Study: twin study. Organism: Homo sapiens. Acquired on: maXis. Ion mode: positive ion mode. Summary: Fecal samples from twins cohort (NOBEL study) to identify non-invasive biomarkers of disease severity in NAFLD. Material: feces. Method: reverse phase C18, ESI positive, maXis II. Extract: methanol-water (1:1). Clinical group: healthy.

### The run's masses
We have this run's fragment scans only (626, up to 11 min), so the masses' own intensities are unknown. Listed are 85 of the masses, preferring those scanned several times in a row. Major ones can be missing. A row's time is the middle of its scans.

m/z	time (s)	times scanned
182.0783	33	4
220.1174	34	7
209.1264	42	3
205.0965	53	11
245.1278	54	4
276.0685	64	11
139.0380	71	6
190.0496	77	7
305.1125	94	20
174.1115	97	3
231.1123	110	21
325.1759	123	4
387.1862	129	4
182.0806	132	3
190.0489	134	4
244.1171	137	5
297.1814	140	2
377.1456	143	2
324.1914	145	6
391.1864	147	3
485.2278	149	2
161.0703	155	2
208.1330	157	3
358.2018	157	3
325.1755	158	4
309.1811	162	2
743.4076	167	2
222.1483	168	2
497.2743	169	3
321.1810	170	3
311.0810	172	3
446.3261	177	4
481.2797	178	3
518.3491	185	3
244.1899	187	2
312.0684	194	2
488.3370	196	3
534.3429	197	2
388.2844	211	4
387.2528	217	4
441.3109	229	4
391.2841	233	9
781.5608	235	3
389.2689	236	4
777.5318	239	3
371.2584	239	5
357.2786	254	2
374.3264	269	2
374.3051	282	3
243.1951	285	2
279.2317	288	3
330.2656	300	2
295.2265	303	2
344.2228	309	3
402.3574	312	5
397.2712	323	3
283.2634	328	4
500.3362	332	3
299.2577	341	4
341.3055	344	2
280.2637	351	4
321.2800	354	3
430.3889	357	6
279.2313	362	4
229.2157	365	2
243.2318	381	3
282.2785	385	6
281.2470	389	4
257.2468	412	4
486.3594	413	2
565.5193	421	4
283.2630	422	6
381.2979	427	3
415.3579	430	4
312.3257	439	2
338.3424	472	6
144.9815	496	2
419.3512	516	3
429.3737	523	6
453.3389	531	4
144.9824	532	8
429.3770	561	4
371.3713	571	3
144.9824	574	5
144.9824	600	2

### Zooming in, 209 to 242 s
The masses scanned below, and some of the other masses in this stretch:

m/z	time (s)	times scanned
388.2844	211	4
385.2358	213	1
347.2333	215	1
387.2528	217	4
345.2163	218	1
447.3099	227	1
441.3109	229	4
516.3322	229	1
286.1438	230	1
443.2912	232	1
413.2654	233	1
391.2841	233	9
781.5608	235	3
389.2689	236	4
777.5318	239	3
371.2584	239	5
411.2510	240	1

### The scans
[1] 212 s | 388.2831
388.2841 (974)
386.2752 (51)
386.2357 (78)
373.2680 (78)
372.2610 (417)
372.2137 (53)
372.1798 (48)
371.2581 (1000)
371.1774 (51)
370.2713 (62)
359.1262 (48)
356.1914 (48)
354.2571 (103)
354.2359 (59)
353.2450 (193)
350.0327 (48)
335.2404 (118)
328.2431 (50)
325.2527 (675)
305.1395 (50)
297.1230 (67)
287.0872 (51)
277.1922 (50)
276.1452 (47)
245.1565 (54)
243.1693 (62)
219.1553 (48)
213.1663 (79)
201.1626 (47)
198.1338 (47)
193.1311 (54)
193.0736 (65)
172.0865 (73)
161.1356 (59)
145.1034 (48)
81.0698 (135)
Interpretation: Composition C24H38NO3+; not identified further.
Peak assignments:
388.2841 C24H38NO3+ precursor
371.2581 C24H35O3+ (NH3 lost)
370.2713 C24H36NO2+ (H2O lost)
353.2450 C24H33O2+ (H2O + NH3 lost)
325.2527 C23H33O+ (CH5NO2 lost)
277.1922 C21H25+
201.1626 C15H21+ (C9H17NO3 lost)
81.0698 C6H9+

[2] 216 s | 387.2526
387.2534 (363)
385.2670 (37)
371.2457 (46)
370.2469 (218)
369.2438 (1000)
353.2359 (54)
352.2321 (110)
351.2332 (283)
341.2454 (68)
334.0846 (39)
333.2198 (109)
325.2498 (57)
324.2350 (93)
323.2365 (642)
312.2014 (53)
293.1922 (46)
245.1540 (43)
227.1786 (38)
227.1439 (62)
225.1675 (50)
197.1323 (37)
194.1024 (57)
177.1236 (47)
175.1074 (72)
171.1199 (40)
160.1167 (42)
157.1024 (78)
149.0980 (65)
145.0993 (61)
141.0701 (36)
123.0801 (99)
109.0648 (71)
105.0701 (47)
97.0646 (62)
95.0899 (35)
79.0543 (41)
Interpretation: Composition C24H35O4+; not identified further. This scan alone may not settle the call.

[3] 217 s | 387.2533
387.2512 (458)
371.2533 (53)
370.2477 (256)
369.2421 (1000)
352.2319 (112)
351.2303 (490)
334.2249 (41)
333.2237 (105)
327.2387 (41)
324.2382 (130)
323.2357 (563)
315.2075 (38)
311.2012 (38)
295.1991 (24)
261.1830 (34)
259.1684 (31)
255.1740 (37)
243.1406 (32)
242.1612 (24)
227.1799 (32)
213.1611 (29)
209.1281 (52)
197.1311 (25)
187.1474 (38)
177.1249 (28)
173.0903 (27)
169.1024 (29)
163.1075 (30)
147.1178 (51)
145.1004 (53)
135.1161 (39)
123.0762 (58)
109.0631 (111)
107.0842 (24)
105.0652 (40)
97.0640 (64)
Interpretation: [M+H]+ of C24H34O4; a weak lead is 3,12-Dioxochol-4-en-24-oic Acid, CC(CCC(=O)O)C1CCC2C3CCC4=CC(=O)CCC4(C)C3CC(=O)C12C or something close to it.
Peak assignments:
387.2512 C24H35O4+ precursor
369.2421 C24H33O3+ (H2O lost)
351.2303 C24H31O2+ (2 H2O lost)
323.2357 C23H31O+ (CH2O2 + H2O lost)
145.1004 C11H13+
97.0640 C6H9O+
Candidates for C24H34O4 [M+H]+, with the chance of each:
3,12-Dioxochol-4-en-24-oic Acid, CC(CCC(=O)O)C1CCC2C3CCC4=CC(=O)CCC4(C)C3CC(=O)C12C (40%)
CC12CCC(=O)C=C1CCC1C2CCC2(C)C1C1CCC1C2(O)CCC(=O)O (3%)
not listed (57%)

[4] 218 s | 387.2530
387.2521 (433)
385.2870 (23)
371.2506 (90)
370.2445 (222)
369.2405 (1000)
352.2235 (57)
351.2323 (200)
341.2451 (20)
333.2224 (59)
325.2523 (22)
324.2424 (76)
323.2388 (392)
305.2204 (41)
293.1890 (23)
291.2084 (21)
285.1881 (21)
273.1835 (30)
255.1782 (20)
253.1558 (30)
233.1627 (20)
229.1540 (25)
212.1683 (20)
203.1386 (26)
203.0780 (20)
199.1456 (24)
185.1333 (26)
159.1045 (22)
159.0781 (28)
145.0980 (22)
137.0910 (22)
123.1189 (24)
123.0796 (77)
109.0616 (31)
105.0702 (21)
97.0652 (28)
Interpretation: C24H35O4+; most likely C24H34O4 as [M+H]+. No structure assigned. This scan alone may not settle the call.
Peak assignments:
387.2521 C24H35O4+ precursor
369.2405 C24H33O3+ (H2O lost)
351.2323 C24H31O2+ (2 H2O lost)
123.0796 C8H11O+
Candidates for C24H34O4 [M+H]+, with the chance of each:
3,12-Dioxochol-4-en-24-oic Acid, CC(CCC(=O)O)C1CCC2C3CCC4=CC(=O)CCC4(C)C3CC(=O)C12C (41%)
7,12-Dioxochol-5-en-24-oic Acid, CC(CCC(=O)O)C1CCC2C3C(=O)C=C4CCCCC4(C)C3CC(=O)C12C (3%)
not listed (56%)

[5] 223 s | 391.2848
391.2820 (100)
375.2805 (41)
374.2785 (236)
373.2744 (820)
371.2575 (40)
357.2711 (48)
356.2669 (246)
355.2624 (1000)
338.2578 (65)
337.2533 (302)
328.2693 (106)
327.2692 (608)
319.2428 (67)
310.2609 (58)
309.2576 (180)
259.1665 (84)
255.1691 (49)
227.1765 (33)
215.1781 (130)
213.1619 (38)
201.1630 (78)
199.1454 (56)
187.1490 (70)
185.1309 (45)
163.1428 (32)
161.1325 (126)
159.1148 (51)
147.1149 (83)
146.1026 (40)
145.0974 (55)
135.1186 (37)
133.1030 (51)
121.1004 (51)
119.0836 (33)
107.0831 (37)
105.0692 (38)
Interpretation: Composition C24H39O4+; not identified further. This scan alone may not settle the call.

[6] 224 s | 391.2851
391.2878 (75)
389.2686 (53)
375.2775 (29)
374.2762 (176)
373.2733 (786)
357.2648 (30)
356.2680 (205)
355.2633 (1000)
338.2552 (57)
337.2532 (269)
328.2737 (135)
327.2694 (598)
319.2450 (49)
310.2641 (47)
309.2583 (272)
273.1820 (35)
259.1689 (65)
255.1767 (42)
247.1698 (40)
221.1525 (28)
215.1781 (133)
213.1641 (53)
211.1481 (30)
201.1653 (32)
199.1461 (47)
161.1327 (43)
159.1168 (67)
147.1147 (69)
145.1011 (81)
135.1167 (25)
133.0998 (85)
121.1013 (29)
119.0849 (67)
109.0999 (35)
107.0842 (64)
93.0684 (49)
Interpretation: Tentatively 12-Ketolithocholic acid, CC(CCC(=O)O)C1CCC2C3CCC4CC(O)CCC4(C)C3CC(=O)C12C (C24H38O4, [M+H]+). Class: Steroids and steroid derivatives.
Peak assignments:
373.2733 C24H37O3+ (H2O lost)
355.2633 C24H35O2+ (2 H2O lost)
259.1689 C17H23O2+ (C7H16O2 lost)
215.1781 C16H23+ (C8H16O4 lost)
213.1641 C16H21+ (C8H18O4 lost)
199.1461 C15H19+ (C9H20O4 lost)
161.1327 C12H17+
159.1168 C12H15+
145.1011 C11H13+
133.0998 C10H13+
119.0849 C9H11+
107.0842 C8H11+
93.0684 C7H9+
Candidates for C24H38O4 [M+H]+, with the chance of each:
12-Ketolithocholic acid, CC(CCC(=O)O)C1CCC2C3CCC4CC(O)CCC4(C)C3CC(=O)C12C (58%)
CC(CCC(=O)O)C1CCC2C3CCC4CCCCC4(C)C3C(=O)C(O)C12C (7%)
3beta-Hydroxy-11-oxo-5beta-cholan-24-oic Acid, CC(CCC(=O)O)C1CCC2C3CCC4CC(O)CCC4(C)C3C(=O)CC12C (4%)
3a,7k-chenodeoxy-cholic-acid, CC(CCC(=O)O)C1CCC2C3C(=O)CC4CC(O)CCC4(C)C3CCC12C (4%)
7beta-Hydroxy-12-oxo-5beta-cholan-24-oic Acid, CC(CCC(=O)O)C1CCC2C3C(O)CC4CCCCC4(C)C3CC(=O)C12C (4%)
not listed (23%)

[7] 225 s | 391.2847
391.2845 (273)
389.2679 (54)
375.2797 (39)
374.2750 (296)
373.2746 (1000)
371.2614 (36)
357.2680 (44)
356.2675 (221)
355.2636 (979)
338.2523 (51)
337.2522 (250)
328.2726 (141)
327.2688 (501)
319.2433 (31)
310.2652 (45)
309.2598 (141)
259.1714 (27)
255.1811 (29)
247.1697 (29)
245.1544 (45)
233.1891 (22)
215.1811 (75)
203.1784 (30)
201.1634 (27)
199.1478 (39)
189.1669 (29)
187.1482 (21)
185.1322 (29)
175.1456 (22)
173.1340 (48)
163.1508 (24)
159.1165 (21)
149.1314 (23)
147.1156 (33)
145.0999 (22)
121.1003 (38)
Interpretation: Composition C24H39O4+; not identified further. This scan alone may not settle the call.

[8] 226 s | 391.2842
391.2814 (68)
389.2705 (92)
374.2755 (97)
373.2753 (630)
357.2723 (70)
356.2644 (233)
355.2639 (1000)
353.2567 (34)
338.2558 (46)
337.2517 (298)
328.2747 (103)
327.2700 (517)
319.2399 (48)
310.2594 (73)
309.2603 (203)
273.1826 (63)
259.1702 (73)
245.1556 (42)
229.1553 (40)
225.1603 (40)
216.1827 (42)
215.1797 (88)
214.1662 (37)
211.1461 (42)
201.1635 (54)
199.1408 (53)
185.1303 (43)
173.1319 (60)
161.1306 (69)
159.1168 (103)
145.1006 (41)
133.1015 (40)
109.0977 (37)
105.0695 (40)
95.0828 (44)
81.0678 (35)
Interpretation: Composition C24H39O4+; not identified further. This scan alone may not settle the call.

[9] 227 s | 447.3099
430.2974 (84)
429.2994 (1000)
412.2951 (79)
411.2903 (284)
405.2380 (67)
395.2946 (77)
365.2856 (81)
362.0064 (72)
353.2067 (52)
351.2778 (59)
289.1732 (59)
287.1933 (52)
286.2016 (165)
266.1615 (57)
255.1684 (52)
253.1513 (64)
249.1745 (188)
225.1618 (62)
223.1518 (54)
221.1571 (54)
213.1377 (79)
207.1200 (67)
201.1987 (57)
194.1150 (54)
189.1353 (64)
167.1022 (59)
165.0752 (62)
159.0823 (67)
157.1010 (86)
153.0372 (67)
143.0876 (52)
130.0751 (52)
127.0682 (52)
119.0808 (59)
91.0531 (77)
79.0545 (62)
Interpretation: Composition C27H43O5+; not identified further.
Peak assignments:
429.2994 C27H41O4+ (H2O lost)
225.1618 C17H21+
223.1518 C10H23O5+
165.0752 C6H13O5+
157.1010 C12H13+
91.0531 C7H7+
79.0545 C6H7+
Candidates for C27H42O5 [M+H]+, with the chance of each:
CC1CCC2(OC1)OC1CC3C4CCC5CC(O)CCC5(C)C4C(=O)C(O)C3(C)C1C2C (19%)
CC(CCC(=O)O)C1CCC2(C)C3C(=O)CC4C(C)(C)C(O)CCC4(C)C3C(=O)CC12C (17%)
Leontogenin, CC1CCC2(OC1)OC1CC3C4C(CCC3(C)C1C2C)C1(C)CCC(O)CC1(O)C4C=O (11%)
CC1CCC2(OC1)OC1CC3C4CCC5CC(=O)C(O)CC5(C)C4CC(O)C3(C)C1C2C (4%)
not listed (49%)

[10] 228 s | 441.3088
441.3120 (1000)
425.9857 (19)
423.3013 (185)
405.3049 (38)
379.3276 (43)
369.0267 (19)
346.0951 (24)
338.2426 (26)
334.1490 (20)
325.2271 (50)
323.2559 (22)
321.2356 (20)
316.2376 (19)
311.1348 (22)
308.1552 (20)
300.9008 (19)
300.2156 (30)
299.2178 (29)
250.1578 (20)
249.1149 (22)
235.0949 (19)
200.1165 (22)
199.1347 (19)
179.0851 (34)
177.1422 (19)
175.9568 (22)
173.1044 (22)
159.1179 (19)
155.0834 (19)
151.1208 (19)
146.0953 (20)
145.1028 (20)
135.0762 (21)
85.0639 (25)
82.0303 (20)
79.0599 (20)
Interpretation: Tentative composition C27H41N2O3+. This scan alone may not settle the call.

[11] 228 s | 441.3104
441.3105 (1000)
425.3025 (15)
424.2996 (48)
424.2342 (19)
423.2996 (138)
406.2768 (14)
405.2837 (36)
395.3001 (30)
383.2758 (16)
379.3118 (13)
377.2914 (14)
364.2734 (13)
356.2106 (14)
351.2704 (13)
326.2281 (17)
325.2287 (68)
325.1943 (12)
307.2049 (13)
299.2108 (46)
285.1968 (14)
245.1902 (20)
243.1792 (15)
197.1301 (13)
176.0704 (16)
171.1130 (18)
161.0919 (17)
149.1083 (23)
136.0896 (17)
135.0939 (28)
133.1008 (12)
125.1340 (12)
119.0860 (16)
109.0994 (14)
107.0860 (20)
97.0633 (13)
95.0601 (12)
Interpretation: Tentative composition C27H41N2O3+. This scan alone may not settle the call.

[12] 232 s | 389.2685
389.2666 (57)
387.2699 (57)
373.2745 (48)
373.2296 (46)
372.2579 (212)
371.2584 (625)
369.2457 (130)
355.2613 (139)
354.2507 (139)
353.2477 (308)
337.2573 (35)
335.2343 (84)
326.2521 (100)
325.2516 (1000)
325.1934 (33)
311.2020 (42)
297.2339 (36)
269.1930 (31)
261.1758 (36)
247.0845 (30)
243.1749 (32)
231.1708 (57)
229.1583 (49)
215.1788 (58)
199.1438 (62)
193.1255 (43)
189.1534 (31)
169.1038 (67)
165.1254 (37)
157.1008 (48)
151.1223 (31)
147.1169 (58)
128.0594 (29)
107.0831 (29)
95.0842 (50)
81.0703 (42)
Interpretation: C24H37O4+; most likely C24H36O4 as [M+H]+. No structure assigned.
Peak assignments:
389.2666 C24H37O4+ precursor
371.2584 C24H35O3+ (H2O lost)
353.2477 C24H33O2+ (2 H2O lost)
335.2343 C24H31O+ (3 H2O lost)
325.2516 C23H33O+ (CH2O2 + H2O lost)
229.1583 C16H21O+ (C8H16O3 lost)
215.1788 C16H23+ (C8H14O4 lost)
157.1008 C12H13+
147.1169 C11H15+
95.0842 C7H11+
81.0703 C6H9+
Candidates for C24H36O4 [M+H]+, with the chance of each:
3,12-Diketocholanic acid, CC(CCC(=O)O)C1CCC2C3CCC4CC(=O)CCC4(C)C3CC(=O)C12C (33%)
not listed (67%)

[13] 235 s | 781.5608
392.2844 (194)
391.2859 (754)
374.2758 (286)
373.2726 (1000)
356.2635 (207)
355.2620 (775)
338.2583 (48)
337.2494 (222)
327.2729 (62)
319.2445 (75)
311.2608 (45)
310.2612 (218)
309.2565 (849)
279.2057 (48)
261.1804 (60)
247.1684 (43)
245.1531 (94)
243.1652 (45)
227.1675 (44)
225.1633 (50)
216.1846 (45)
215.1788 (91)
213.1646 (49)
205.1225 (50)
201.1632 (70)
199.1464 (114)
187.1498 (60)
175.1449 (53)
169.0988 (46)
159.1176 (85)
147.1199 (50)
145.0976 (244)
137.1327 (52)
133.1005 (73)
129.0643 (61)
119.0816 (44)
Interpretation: Elutes with scan 6, and together they fit one molecule, C24H38O4, as [M+H]+ there and [2M+H]+ here. So this ion is probably C48H77O8+.
Peak assignments:
373.2726 C24H37O3+
355.2620 C24H35O2+
337.2494 C24H33O+
319.2445 C17H35O5+
309.2565 C23H33+
247.1684 C16H23O2+
245.1531 C16H21O2+
225.1633 C17H21+
215.1788 C16H23+
205.1225 C13H17O2+
201.1632 C15H21+
199.1464 C15H19+
137.1327 C10H17+
133.1005 C10H13+

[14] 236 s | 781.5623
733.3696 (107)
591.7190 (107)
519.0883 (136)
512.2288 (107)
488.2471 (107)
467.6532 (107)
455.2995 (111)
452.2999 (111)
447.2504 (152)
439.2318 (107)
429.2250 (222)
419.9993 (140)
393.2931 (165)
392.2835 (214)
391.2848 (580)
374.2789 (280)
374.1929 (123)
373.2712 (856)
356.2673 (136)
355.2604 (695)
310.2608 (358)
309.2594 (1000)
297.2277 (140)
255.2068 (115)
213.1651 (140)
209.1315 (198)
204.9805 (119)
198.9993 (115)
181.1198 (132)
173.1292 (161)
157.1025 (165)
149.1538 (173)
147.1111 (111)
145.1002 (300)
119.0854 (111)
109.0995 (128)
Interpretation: This mass peaks at the same time as that of scan 6, and together they fit one molecule, C24H38O4, as [M+H]+ there and [2M+H]+ here. That would make the ion C48H77O8+.

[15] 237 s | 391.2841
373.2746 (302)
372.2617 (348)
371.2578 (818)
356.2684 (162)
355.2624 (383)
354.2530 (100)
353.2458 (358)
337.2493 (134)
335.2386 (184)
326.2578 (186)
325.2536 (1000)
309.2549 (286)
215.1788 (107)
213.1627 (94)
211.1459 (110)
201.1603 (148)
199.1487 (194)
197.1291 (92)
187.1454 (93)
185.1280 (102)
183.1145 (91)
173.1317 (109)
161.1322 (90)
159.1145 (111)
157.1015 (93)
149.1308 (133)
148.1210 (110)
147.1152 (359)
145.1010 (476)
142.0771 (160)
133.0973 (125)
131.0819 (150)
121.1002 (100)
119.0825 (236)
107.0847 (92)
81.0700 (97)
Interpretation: Composition C24H39O4+; not identified further.

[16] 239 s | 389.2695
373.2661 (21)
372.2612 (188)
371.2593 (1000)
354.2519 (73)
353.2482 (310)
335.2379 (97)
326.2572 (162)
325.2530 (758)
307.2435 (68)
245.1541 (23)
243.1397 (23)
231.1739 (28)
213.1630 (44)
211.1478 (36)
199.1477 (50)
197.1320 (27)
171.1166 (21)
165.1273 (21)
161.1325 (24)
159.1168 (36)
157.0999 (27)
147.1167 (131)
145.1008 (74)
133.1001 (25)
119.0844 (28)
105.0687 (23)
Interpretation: Composition C24H37O4+; not identified further.

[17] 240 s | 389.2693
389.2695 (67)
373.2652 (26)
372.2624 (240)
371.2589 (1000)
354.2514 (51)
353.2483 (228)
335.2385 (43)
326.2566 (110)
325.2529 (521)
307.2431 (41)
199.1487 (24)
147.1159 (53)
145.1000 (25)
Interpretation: Composition C24H37O4+; not identified further.

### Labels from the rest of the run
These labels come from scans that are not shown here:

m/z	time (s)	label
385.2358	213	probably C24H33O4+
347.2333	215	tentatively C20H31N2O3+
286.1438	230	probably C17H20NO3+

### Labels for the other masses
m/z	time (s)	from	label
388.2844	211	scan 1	C24H38NO3+
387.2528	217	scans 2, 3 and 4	tentatively 3,12-Dioxochol-4-en-24-oic Acid or an isomer, C24H34O4 [M+H]+
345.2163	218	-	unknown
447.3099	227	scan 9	C27H43O5+
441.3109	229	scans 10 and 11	tentatively C27H41N2O3+
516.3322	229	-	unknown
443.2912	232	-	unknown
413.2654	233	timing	probably [M+Na]+ of the molecule that gives 391.2841 (tentatively 12-Ketolithocholic acid)
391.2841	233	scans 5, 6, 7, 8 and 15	tentatively 12-Ketolithocholic acid, C24H38O4 [M+H]+
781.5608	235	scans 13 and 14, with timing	probably [2M+H]+ of the molecule that gives 391.2841 (tentatively 12-Ketolithocholic acid)
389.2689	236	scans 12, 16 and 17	probably C24H36O4 [M+H]+
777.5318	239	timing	probably [2M+H]+ of the molecule that gives 389.2689 (C24H36O4)
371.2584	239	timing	probably [M+H-H2O]+ of the molecule that gives 389.2689 (C24H36O4)
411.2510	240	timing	probably [M+Na]+ of the molecule that gives 389.2689 (C24H36O4)

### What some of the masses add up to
- At 233 s, 3 masses probably come from one molecule, tentatively 12-Ketolithocholic acid (C24H38O4): 391.2841 [M+H]+, 413.2654 [M+Na]+ and 781.5608 [2M+H]+.
- At 236 s, 4 masses probably come from one molecule, C24H36O4: 389.2689 [M+H]+, 411.2510 [M+Na]+, 371.2584 [M+H-H2O]+ and 777.5318 [2M+H]+.